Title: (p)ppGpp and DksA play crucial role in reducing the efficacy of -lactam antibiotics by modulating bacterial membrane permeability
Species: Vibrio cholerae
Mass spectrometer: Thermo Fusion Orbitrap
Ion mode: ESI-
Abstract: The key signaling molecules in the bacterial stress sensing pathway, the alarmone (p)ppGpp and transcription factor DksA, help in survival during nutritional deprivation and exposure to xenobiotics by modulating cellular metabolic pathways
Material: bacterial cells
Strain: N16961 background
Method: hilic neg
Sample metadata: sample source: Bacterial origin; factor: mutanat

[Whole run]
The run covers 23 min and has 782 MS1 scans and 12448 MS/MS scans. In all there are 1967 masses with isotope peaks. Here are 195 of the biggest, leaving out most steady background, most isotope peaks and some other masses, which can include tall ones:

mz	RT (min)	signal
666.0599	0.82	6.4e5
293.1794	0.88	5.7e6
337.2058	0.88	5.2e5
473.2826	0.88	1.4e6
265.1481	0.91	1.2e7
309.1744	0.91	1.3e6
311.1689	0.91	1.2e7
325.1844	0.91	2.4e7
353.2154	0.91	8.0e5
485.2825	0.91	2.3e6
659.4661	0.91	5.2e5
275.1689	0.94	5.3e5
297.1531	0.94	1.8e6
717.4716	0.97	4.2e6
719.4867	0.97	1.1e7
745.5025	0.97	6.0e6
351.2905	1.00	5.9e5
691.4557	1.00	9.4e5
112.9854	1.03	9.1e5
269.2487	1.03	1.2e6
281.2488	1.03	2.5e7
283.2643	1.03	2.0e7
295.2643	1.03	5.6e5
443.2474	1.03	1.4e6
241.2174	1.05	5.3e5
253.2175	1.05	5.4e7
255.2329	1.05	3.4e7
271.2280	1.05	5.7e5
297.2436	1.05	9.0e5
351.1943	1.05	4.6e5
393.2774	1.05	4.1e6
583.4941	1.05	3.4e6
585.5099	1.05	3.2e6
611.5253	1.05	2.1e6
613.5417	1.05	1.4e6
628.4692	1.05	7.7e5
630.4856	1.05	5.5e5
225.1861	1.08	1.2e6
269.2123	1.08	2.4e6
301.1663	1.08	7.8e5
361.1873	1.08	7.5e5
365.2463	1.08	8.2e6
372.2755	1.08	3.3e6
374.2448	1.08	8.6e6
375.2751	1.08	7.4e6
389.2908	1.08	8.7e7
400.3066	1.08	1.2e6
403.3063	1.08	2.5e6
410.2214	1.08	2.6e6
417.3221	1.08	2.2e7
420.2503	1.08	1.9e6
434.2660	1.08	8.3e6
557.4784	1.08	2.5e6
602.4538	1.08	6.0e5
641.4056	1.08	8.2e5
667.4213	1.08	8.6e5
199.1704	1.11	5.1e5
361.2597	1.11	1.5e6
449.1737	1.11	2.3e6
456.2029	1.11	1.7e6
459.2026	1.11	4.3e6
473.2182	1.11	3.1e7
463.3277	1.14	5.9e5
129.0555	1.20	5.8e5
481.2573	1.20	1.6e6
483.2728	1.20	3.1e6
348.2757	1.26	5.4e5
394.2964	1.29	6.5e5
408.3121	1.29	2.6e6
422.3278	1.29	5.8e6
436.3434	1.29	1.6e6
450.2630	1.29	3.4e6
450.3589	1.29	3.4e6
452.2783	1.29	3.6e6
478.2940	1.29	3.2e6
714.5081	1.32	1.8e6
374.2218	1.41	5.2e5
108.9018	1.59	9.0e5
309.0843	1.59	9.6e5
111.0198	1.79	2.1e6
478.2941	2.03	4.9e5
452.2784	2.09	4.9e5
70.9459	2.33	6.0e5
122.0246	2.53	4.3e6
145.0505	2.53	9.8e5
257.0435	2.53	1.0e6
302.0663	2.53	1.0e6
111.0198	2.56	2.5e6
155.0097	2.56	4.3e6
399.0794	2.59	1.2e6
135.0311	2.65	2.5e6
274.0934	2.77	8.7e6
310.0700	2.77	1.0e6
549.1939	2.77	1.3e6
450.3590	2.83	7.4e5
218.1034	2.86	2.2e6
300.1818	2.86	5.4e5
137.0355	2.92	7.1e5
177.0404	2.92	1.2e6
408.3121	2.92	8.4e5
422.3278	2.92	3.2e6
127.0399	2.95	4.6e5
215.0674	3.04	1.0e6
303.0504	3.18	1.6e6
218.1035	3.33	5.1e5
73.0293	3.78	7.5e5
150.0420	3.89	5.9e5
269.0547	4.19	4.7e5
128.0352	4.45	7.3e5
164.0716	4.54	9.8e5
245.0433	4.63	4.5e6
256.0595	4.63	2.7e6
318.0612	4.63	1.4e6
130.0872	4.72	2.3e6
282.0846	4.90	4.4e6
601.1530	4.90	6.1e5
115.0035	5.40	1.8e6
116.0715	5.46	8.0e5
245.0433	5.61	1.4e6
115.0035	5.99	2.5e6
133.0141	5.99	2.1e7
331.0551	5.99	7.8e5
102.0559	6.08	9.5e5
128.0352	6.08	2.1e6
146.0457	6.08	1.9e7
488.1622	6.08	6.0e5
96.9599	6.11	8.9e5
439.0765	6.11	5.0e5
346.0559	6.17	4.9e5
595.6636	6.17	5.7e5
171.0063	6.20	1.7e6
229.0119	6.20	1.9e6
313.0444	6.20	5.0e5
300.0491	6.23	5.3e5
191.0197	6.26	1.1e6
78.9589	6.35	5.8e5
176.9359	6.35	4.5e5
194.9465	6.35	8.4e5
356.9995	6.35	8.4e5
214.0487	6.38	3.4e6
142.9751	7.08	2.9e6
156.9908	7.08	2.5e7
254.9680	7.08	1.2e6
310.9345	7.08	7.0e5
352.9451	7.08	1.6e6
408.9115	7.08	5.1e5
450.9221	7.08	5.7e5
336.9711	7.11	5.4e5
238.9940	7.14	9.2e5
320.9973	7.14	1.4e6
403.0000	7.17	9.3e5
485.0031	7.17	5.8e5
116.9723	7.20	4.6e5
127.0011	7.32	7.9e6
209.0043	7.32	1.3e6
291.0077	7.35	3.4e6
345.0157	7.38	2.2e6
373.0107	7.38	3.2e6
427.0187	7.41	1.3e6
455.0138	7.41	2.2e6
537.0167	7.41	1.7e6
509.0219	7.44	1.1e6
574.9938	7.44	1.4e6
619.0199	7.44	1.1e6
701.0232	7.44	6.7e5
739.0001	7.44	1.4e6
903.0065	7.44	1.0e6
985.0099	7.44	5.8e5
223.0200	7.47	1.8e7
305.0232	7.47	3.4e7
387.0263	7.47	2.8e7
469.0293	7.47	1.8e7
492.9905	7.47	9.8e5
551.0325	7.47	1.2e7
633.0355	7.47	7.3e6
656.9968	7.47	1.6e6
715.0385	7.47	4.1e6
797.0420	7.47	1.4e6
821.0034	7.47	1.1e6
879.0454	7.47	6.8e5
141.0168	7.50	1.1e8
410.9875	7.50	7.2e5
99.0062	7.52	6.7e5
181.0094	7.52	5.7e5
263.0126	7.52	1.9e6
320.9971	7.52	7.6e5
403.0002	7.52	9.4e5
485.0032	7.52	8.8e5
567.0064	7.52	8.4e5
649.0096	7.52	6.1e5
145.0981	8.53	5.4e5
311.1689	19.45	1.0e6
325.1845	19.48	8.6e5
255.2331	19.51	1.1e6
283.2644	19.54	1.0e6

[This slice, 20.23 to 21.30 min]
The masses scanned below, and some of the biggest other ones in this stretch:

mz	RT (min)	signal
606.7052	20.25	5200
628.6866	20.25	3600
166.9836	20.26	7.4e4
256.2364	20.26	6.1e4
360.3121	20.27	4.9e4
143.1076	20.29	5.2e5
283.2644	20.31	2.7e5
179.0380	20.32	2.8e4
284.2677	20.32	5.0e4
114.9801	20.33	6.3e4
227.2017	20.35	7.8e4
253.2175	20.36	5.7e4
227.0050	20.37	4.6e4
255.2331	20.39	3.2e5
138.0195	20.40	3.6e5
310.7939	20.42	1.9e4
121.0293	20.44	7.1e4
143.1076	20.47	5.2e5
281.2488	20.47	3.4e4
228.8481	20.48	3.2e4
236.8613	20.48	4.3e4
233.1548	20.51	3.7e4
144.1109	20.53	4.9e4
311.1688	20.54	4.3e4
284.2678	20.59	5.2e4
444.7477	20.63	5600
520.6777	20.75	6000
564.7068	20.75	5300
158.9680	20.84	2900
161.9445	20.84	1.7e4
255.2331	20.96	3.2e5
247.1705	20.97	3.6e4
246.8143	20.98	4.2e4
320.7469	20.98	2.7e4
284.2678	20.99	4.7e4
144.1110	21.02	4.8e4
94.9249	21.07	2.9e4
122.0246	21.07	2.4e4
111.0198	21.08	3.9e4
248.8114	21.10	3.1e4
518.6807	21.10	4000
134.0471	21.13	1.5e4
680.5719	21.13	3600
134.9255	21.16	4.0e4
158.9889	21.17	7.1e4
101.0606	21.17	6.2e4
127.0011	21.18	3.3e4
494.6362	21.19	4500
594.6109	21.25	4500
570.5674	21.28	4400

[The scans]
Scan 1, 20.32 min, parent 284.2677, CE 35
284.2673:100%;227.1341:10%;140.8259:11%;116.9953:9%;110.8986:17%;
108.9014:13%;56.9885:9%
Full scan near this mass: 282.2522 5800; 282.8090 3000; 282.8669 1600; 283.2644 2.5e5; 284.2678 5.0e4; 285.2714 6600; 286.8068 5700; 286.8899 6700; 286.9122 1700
The ion is C18H35O2-. The selected precursor is its M+1 isotope peak.

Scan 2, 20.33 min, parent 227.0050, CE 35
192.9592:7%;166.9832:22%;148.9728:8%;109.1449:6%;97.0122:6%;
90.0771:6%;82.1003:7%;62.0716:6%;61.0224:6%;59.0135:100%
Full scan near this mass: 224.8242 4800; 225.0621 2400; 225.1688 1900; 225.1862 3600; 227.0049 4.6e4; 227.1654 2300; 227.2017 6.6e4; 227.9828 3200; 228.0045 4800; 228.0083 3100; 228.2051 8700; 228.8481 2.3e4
Tentative composition C6H11O5S2-. A better scan would help confirm this. The spectrum may be mixed.
Annotated peaks: 166.9832 C4H7O3S2- (C2H4O2 lost); 148.9728 C4H5O2S2- (C2H6O3 lost); 97.0122 C5H5S-; 59.0135 C2H3O2- (C4H8O3S2 lost)

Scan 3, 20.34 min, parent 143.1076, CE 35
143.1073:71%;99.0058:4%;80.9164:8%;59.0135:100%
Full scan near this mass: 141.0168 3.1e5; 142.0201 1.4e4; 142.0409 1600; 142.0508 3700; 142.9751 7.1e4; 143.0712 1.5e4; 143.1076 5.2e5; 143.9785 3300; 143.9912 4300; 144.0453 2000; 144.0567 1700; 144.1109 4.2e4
Likely formula C8H16O2 ([M-H]-, ion C8H15O2-).
Annotated peaks: 143.1073 C8H15O2- precursor; 59.0135 C2H3O2- (C6H12 lost)
Chance of each structure for C8H16O2 [M-H]-: 0.33 octanoate, CCCCCCCC(=O)O; 0.04 Hexyl acetate, CCCCCCOC(C)=O; 0.63 none of these

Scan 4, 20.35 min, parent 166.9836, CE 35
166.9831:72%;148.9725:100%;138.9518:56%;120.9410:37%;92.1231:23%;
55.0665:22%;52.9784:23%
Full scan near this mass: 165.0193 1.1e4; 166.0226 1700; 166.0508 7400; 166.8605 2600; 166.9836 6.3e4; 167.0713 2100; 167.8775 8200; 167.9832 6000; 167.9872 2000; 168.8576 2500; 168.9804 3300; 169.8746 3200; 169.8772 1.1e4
Neutral losses: H2O to 148.9725, C2H4 to 138.9518, C2H6O to 120.9410.

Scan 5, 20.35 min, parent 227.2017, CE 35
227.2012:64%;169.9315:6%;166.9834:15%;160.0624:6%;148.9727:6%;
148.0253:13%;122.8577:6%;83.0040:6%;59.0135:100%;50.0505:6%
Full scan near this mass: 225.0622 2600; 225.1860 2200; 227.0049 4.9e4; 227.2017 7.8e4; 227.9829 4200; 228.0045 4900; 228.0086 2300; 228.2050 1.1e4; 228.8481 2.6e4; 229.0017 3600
Likely formula C14H28O2 ([M-H]-, ion C14H27O2-). A better scan would help confirm this.
Annotated peaks: 227.2012 C14H27O2- precursor; 59.0135 C2H3O2- (C12H24 lost)
Chance of each structure for C14H28O2 [M-H]-: 0.22 Dodecyl acetate, CCCCCCCCCCCCOC(C)=O; 0.03 dodecan-6-yl acetate, CCCCCCC(CCCCC)OC(C)=O; 0.75 none of these

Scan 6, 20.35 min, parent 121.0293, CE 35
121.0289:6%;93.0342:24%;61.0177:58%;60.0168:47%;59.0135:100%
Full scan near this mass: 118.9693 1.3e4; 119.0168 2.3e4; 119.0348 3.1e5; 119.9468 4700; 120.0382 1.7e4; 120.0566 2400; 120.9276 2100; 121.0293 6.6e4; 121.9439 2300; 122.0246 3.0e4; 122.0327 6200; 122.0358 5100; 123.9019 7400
Likely formula C7H6O2 ([M-H]-, ion C7H5O2-).

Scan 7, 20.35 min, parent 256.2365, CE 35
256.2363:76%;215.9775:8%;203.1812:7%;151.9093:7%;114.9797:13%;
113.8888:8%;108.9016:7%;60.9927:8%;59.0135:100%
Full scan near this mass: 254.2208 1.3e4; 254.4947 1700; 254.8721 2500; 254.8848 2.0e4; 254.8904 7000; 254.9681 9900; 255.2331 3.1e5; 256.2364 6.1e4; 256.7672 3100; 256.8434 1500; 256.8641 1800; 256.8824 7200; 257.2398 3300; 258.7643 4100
Likely formula C16H32O2 ([M-H]-, ion C16H31O2-). The selected precursor is its M+1 isotope peak.

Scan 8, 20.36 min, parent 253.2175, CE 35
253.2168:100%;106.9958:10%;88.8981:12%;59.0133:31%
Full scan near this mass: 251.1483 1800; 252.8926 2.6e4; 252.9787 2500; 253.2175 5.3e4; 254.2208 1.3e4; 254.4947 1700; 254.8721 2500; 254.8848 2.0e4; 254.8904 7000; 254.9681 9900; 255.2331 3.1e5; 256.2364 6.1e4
Likely formula C16H30O2 ([M-H]-, ion C16H29O2-).
Annotated peaks: 253.2168 C16H29O2- precursor; 59.0133 C2H3O2- (C14H26 lost)
Chance of each structure for C16H30O2 [M-H]-: 0.25 11Z-Tetradecenyl acetate, CCC=CCCCCCCCCCCOC(C)=O; 0.04 12-methyltridec-11-enyl acetate, CC(=O)OCCCCCCCCCCC=C(C)C; 0.71 none of these

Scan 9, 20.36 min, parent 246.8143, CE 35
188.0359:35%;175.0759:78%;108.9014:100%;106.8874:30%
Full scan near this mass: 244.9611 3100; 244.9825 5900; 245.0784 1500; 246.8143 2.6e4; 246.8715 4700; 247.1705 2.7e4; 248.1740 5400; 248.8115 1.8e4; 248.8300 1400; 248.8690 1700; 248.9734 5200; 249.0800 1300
Likely inorganic or metal-containing ion. A better scan would help confirm this. The spectrum may be mixed.

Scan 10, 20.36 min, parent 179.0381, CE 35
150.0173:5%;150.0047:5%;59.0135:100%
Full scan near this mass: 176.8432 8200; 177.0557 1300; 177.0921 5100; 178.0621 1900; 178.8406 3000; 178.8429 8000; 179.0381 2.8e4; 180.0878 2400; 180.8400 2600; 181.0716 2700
Likely formula C6H12O4S ([M-H]-, ion C6H11O4S-). A better scan would help confirm this.
Annotated peaks: 59.0135 C2H3O2- (C4H8O2S lost)

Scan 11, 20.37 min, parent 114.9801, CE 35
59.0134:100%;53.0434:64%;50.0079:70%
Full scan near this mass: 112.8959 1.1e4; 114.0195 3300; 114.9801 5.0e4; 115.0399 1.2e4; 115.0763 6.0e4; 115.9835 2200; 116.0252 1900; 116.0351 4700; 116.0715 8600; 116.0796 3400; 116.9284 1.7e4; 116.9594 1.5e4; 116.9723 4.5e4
Tentative composition CH4ClO4-. Another ion of the same compound would help confirm this. Much of the strong signal is not assigned to this ion. The spectrum may be mixed.

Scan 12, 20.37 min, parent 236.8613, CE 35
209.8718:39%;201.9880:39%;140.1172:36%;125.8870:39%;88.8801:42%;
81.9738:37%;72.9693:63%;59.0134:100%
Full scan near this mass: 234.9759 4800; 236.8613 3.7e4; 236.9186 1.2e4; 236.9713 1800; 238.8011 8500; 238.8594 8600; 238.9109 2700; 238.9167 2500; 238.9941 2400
Likely inorganic or metal-containing ion. A better scan would help confirm this.

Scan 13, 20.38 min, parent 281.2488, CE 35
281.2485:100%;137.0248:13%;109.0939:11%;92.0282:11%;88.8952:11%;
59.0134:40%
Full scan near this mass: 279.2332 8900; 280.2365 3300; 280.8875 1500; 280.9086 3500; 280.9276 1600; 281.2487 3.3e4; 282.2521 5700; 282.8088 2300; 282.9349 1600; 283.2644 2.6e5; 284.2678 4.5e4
The ion is C18H33O2-.

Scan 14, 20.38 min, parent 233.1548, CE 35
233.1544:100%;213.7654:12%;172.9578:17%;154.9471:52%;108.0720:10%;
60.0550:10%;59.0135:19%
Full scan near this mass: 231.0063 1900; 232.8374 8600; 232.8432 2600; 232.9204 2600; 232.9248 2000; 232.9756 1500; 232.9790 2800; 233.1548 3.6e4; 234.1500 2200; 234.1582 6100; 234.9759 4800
Tentative composition C15H21O2-. A better scan would help confirm this.

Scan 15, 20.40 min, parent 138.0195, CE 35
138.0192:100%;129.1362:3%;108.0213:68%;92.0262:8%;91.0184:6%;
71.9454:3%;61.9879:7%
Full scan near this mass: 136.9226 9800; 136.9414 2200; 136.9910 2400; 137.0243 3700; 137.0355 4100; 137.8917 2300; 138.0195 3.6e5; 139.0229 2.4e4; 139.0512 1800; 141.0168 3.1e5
The ion is C6H4NO3-.

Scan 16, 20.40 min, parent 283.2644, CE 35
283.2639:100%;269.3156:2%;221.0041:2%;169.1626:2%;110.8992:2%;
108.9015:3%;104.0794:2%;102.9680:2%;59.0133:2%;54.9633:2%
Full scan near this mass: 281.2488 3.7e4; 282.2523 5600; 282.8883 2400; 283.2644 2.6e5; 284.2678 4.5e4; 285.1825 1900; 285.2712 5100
The ion is C18H35O2-.

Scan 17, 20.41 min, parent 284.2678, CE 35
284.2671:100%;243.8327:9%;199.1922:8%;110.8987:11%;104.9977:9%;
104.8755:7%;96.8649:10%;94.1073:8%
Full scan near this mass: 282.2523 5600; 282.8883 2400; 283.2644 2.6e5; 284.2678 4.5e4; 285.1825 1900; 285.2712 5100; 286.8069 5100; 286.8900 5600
Tentative composition C18H35O2-. The selected precursor is its M+1 isotope peak.

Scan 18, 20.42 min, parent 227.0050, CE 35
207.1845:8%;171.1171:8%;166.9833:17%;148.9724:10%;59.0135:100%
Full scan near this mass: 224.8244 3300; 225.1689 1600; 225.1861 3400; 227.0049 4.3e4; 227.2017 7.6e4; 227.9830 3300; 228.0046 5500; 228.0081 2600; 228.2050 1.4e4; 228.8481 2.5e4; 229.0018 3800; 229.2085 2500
Tentative composition C6H11O5S2-. A better scan would help confirm this. The spectrum may be mixed.
Annotated peaks: 166.9833 C4H7O3S2- (C2H4O2 lost); 148.9724 C4H5O2S2- (C2H6O3 lost); 59.0135 C2H3O2- (C4H8O3S2 lost)

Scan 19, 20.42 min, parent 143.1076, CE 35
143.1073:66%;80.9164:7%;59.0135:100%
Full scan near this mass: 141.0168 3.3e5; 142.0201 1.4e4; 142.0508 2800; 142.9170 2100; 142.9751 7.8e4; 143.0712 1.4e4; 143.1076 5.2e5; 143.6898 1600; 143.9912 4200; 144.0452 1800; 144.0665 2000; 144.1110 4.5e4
Likely formula C8H16O2 ([M-H]-, ion C8H15O2-).
Annotated peaks: 143.1073 C8H15O2- precursor; 59.0135 C2H3O2- (C6H12 lost)
Chance of each structure for C8H16O2 [M-H]-: 0.25 Hexyl acetate, CCCCCCOC(C)=O; 0.75 none of these

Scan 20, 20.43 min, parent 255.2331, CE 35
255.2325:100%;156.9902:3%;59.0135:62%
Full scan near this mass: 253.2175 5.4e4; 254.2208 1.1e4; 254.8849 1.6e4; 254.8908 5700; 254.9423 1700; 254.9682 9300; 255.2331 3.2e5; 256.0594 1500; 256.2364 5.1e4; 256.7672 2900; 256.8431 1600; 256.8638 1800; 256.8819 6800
Likely formula C16H32O2 ([M-H]-, ion C16H31O2-).
Annotated peaks: 255.2325 C16H31O2- precursor; 59.0135 C2H3O2- (C14H28 lost)
Chance of each structure for C16H32O2 [M-H]-: 0.35 Palmitic acid, CCCCCCCCCCCCCCCC(=O)O; 0.11 Tetradecyl acetate, CCCCCCCCCCCCCCOC(C)=O; 0.54 none of these

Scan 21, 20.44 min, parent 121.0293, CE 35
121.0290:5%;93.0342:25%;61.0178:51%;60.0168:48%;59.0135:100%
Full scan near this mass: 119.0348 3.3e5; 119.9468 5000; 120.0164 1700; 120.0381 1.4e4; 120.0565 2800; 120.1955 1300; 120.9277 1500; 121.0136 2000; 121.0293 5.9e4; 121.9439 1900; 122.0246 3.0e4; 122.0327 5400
Likely formula C7H6O2 ([M-H]-, ion C7H5O2-).

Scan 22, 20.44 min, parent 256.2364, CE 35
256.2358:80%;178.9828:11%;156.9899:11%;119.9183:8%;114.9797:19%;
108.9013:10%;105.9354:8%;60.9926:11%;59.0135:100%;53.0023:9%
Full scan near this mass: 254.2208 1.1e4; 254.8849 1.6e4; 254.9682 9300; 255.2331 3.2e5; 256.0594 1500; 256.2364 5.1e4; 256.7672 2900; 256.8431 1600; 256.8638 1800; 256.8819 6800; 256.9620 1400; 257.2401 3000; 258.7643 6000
Likely formula C16H32O2 ([M-H]-, ion C16H31O2-). The selected precursor is its M+1 isotope peak.

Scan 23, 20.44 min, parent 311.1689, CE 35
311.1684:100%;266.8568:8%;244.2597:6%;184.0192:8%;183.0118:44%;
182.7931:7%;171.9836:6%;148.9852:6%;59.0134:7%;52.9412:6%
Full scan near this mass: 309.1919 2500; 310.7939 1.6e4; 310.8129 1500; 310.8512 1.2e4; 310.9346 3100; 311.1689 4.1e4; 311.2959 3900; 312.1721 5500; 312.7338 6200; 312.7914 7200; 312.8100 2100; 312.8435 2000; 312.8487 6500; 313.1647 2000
Tentative composition C17H27O3S-.
Annotated peaks: 311.1684 C17H27O3S- precursor; 184.0192 C8H8O3S-•; 183.0118 C8H7O3S- (C9H20 lost); 59.0134 C2H3O2-
Chance of each structure for C17H28O3S [M-H]-: 0.16 4-undecan-3-ylbenzenesulfonic acid, CCCCCCCCC(CC)c1ccc(S(=O)(=O)O)cc1; 0.08 4-undecylbenzenesulfonic acid, CCCCCCCCCCCc1ccc(S(=O)(=O)O)cc1; 0.04 4-undecan-2-ylbenzenesulfonic acid, CCCCCCCCCC(C)c1ccc(S(=O)(=O)O)cc1; 0.03 C11-LAS, CCCCCCC(CCCC)c1ccc(S(=O)(=O)O)cc1; 0.69 none of these

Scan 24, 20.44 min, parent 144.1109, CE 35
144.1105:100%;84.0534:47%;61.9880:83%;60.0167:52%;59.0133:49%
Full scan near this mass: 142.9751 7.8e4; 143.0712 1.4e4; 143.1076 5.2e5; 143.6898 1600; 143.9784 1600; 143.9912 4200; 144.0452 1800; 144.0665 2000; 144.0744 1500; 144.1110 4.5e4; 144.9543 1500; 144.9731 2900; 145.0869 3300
The ion is C8H15O2-. The selected precursor is its M+1 isotope peak.

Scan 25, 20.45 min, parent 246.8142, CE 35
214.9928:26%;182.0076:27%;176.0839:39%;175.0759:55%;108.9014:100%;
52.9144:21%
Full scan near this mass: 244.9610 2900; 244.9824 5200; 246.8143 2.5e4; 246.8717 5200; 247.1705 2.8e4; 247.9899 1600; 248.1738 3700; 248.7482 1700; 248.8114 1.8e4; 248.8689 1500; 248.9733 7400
Likely inorganic or metal-containing ion. A better scan would help confirm this. The spectrum may be mixed.

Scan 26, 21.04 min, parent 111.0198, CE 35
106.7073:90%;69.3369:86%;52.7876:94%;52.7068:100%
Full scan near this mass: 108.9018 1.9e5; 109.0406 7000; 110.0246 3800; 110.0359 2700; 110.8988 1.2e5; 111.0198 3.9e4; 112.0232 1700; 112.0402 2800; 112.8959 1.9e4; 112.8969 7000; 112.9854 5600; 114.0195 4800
The ion is C4H3N2O2-. A better scan would help confirm this. Much of the strong signal is not assigned to this ion. The spectrum may be mixed.

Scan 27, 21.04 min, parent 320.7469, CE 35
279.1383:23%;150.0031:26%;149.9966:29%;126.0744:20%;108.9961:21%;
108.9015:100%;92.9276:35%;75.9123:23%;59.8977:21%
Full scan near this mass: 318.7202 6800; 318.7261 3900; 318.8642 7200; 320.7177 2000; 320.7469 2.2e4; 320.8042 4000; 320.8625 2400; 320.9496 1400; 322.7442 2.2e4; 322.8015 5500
Likely inorganic or metal-containing ion. A better scan would help confirm this.

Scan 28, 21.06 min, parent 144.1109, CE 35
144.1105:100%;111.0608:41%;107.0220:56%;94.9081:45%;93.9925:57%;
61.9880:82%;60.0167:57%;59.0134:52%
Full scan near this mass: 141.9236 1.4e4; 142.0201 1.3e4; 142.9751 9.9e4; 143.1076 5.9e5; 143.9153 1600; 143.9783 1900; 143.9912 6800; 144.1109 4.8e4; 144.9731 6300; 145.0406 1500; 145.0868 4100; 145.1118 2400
The ion is C8H15O2-. The selected precursor is its M+1 isotope peak.

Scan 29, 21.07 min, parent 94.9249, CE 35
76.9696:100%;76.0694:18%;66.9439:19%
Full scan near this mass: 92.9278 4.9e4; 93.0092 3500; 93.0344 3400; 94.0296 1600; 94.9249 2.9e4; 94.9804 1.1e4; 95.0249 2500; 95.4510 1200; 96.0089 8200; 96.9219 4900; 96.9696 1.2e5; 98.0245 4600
Likely inorganic or metal-containing ion. A better scan would help confirm this.

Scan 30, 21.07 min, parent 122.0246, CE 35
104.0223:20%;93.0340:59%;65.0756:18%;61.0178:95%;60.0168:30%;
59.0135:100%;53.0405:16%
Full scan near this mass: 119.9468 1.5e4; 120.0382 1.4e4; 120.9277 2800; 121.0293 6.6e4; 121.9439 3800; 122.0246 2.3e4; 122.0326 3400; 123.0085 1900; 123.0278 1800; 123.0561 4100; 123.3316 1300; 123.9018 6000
Tentative composition C6H4NO2-. A better scan would help confirm this.

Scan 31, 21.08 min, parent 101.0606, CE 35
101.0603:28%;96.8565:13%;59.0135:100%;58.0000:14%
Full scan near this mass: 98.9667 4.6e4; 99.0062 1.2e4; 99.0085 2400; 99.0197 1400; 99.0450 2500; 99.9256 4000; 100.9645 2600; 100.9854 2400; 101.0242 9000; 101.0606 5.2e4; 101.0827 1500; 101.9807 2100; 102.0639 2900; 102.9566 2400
Tentative composition C5H9O2-.
Annotated peaks: 101.0603 C5H9O2- precursor; 59.0135 C2H3O2- (C3H6 lost)

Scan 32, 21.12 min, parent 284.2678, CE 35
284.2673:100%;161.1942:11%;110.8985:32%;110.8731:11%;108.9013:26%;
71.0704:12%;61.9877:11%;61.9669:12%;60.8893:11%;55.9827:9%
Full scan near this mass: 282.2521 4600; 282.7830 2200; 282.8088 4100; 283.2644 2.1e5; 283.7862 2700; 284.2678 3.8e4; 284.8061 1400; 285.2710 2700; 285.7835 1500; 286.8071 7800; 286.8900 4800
Tentative composition C18H35O2-. The selected precursor is its M+1 isotope peak.

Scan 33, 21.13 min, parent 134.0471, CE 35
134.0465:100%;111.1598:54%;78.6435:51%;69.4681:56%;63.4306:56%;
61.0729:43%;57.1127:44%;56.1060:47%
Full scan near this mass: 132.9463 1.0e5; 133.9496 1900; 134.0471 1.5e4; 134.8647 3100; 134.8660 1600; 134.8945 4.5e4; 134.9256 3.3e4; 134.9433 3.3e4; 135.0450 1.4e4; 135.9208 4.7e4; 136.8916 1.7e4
Tentative composition C5H4N5-. A better scan would help confirm this. Much of the strong signal is not assigned to this ion.

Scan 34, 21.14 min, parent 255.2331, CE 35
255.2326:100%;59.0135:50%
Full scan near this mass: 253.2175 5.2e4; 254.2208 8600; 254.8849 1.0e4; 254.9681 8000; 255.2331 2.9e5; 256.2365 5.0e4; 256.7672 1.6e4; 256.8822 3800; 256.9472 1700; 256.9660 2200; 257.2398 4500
Likely formula C16H32O2 ([M-H]-, ion C16H31O2-). A better scan would help confirm this.
Annotated peaks: 255.2326 C16H31O2- precursor; 59.0135 C2H3O2- (C14H28 lost)

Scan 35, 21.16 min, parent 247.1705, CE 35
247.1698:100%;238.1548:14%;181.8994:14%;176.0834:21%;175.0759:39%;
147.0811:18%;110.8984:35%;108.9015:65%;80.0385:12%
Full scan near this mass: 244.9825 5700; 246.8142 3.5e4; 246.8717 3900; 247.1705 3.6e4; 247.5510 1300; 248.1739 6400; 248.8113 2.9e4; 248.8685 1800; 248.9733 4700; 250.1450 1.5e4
Tentative composition C16H23O2-. The spectrum may be mixed.

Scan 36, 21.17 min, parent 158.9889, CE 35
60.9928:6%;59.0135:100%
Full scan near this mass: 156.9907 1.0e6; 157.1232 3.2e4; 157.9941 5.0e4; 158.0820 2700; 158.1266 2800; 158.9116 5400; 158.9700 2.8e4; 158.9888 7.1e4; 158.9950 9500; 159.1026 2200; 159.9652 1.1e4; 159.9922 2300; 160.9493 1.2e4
Candidate ion formulas, none certain: C3H8ClO3S- 0.09.

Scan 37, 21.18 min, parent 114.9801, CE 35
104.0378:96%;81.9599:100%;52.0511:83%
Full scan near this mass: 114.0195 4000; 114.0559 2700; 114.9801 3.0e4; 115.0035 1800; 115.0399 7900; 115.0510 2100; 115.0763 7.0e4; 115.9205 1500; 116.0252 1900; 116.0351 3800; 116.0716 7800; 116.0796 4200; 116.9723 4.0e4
Tentative composition CH4ClO4-. Another ion of the same compound would help confirm this. Much of the strong signal is not assigned to this ion. The spectrum may be mixed.

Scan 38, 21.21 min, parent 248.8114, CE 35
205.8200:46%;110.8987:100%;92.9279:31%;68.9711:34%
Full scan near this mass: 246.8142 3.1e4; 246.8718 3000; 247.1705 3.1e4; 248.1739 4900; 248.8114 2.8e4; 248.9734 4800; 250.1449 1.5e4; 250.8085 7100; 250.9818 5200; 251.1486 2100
Likely inorganic or metal-containing ion.

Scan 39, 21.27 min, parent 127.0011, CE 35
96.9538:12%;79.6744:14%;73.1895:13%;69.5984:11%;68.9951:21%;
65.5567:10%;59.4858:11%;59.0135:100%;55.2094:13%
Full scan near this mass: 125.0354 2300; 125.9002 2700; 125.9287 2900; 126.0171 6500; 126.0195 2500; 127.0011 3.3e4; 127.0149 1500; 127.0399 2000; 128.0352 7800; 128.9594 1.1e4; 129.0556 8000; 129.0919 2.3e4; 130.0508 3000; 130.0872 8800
Likely formula C3H3F3O2 ([M-H]-, ion C3H2F3O2-). Much of the strong signal is not assigned to this ion.

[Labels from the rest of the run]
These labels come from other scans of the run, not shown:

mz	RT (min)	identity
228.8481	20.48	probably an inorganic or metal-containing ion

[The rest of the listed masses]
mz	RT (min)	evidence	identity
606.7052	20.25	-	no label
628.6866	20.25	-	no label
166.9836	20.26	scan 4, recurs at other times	no label (perhaps background, or a peak's tail)
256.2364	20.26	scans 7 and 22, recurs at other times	perhaps an isotope peak of C16H31O2- (perhaps background, or a peak's tail)
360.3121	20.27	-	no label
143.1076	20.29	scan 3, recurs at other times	probably C8H16O2 [M-H]- (perhaps background, or a peak's tail)
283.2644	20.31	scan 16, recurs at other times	probably C18H35O2- (perhaps background, or a peak's tail)
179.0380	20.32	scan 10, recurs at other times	probably C6H12O4S [M-H]- (perhaps background, or a peak's tail)
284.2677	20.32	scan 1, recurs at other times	perhaps an isotope peak of C18H35O2- (perhaps background, or a peak's tail)
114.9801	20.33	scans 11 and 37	tentatively CH4ClO4- (the spectrum may be mixed)
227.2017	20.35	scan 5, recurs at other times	probably C14H28O2 [M-H]- (perhaps background, or a peak's tail)
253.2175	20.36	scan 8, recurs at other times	probably C16H30O2 [M-H]- (perhaps background, or a peak's tail)
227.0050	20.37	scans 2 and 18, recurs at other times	tentatively C6H11O5S2- (the spectrum may be mixed) (perhaps background, or a peak's tail)
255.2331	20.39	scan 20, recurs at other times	probably C16H32O2 [M-H]- (perhaps background, or a peak's tail)
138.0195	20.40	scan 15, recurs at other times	probably C6H4NO3- (perhaps background, or a peak's tail)
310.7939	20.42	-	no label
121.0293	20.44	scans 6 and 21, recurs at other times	probably C7H6O2 [M-H]- (perhaps background, or a peak's tail)
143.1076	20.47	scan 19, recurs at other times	probably C8H16O2 [M-H]- (perhaps background, or a peak's tail)
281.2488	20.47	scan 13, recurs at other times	probably C18H33O2- (perhaps background, or a peak's tail)
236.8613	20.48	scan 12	probably an inorganic or metal-containing ion
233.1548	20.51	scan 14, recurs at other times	tentatively C15H21O2- (perhaps background, or a peak's tail)
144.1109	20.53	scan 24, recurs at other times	perhaps an isotope peak of C8H15O2- (perhaps background, or a peak's tail)
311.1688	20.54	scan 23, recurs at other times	tentatively C17H27O3S- (perhaps background, or a peak's tail)
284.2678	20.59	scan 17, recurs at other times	perhaps an isotope peak of C18H35O2- (perhaps background, or a peak's tail)
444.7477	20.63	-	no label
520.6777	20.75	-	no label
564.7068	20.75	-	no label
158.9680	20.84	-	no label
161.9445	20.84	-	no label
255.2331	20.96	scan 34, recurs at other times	probably C16H32O2 [M-H]- (perhaps background, or a peak's tail)
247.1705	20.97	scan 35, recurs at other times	tentatively C16H23O2- (the spectrum may be mixed) (perhaps background, or a peak's tail)
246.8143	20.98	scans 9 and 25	probably an inorganic or metal-containing ion
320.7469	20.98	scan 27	probably an inorganic or metal-containing ion
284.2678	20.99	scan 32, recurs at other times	perhaps an isotope peak of C18H35O2- (perhaps background, or a peak's tail)
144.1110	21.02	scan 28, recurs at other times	perhaps an isotope peak of C8H15O2- (perhaps background, or a peak's tail)
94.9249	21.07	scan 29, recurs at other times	probably an inorganic or metal-containing ion (perhaps background, or a peak's tail)
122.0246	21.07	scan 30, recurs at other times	tentatively C6H4NO2- (perhaps background, or a peak's tail)
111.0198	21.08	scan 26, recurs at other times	probably C4H3N2O2- (the spectrum may be mixed) (perhaps background, or a peak's tail)
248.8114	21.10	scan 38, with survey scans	probably an isotope peak of 246.8143
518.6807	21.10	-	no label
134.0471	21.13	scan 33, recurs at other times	tentatively C5H4N5- (the spectrum may be mixed) (perhaps background, or a peak's tail)
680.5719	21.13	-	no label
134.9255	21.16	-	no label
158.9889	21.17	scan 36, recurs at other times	no label (perhaps background, or a peak's tail)
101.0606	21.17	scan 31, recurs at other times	tentatively C5H9O2- (perhaps background, or a peak's tail)
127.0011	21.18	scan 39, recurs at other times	probably C3H3F3O2 [M-H]- (the spectrum may be mixed) (perhaps background, or a peak's tail)
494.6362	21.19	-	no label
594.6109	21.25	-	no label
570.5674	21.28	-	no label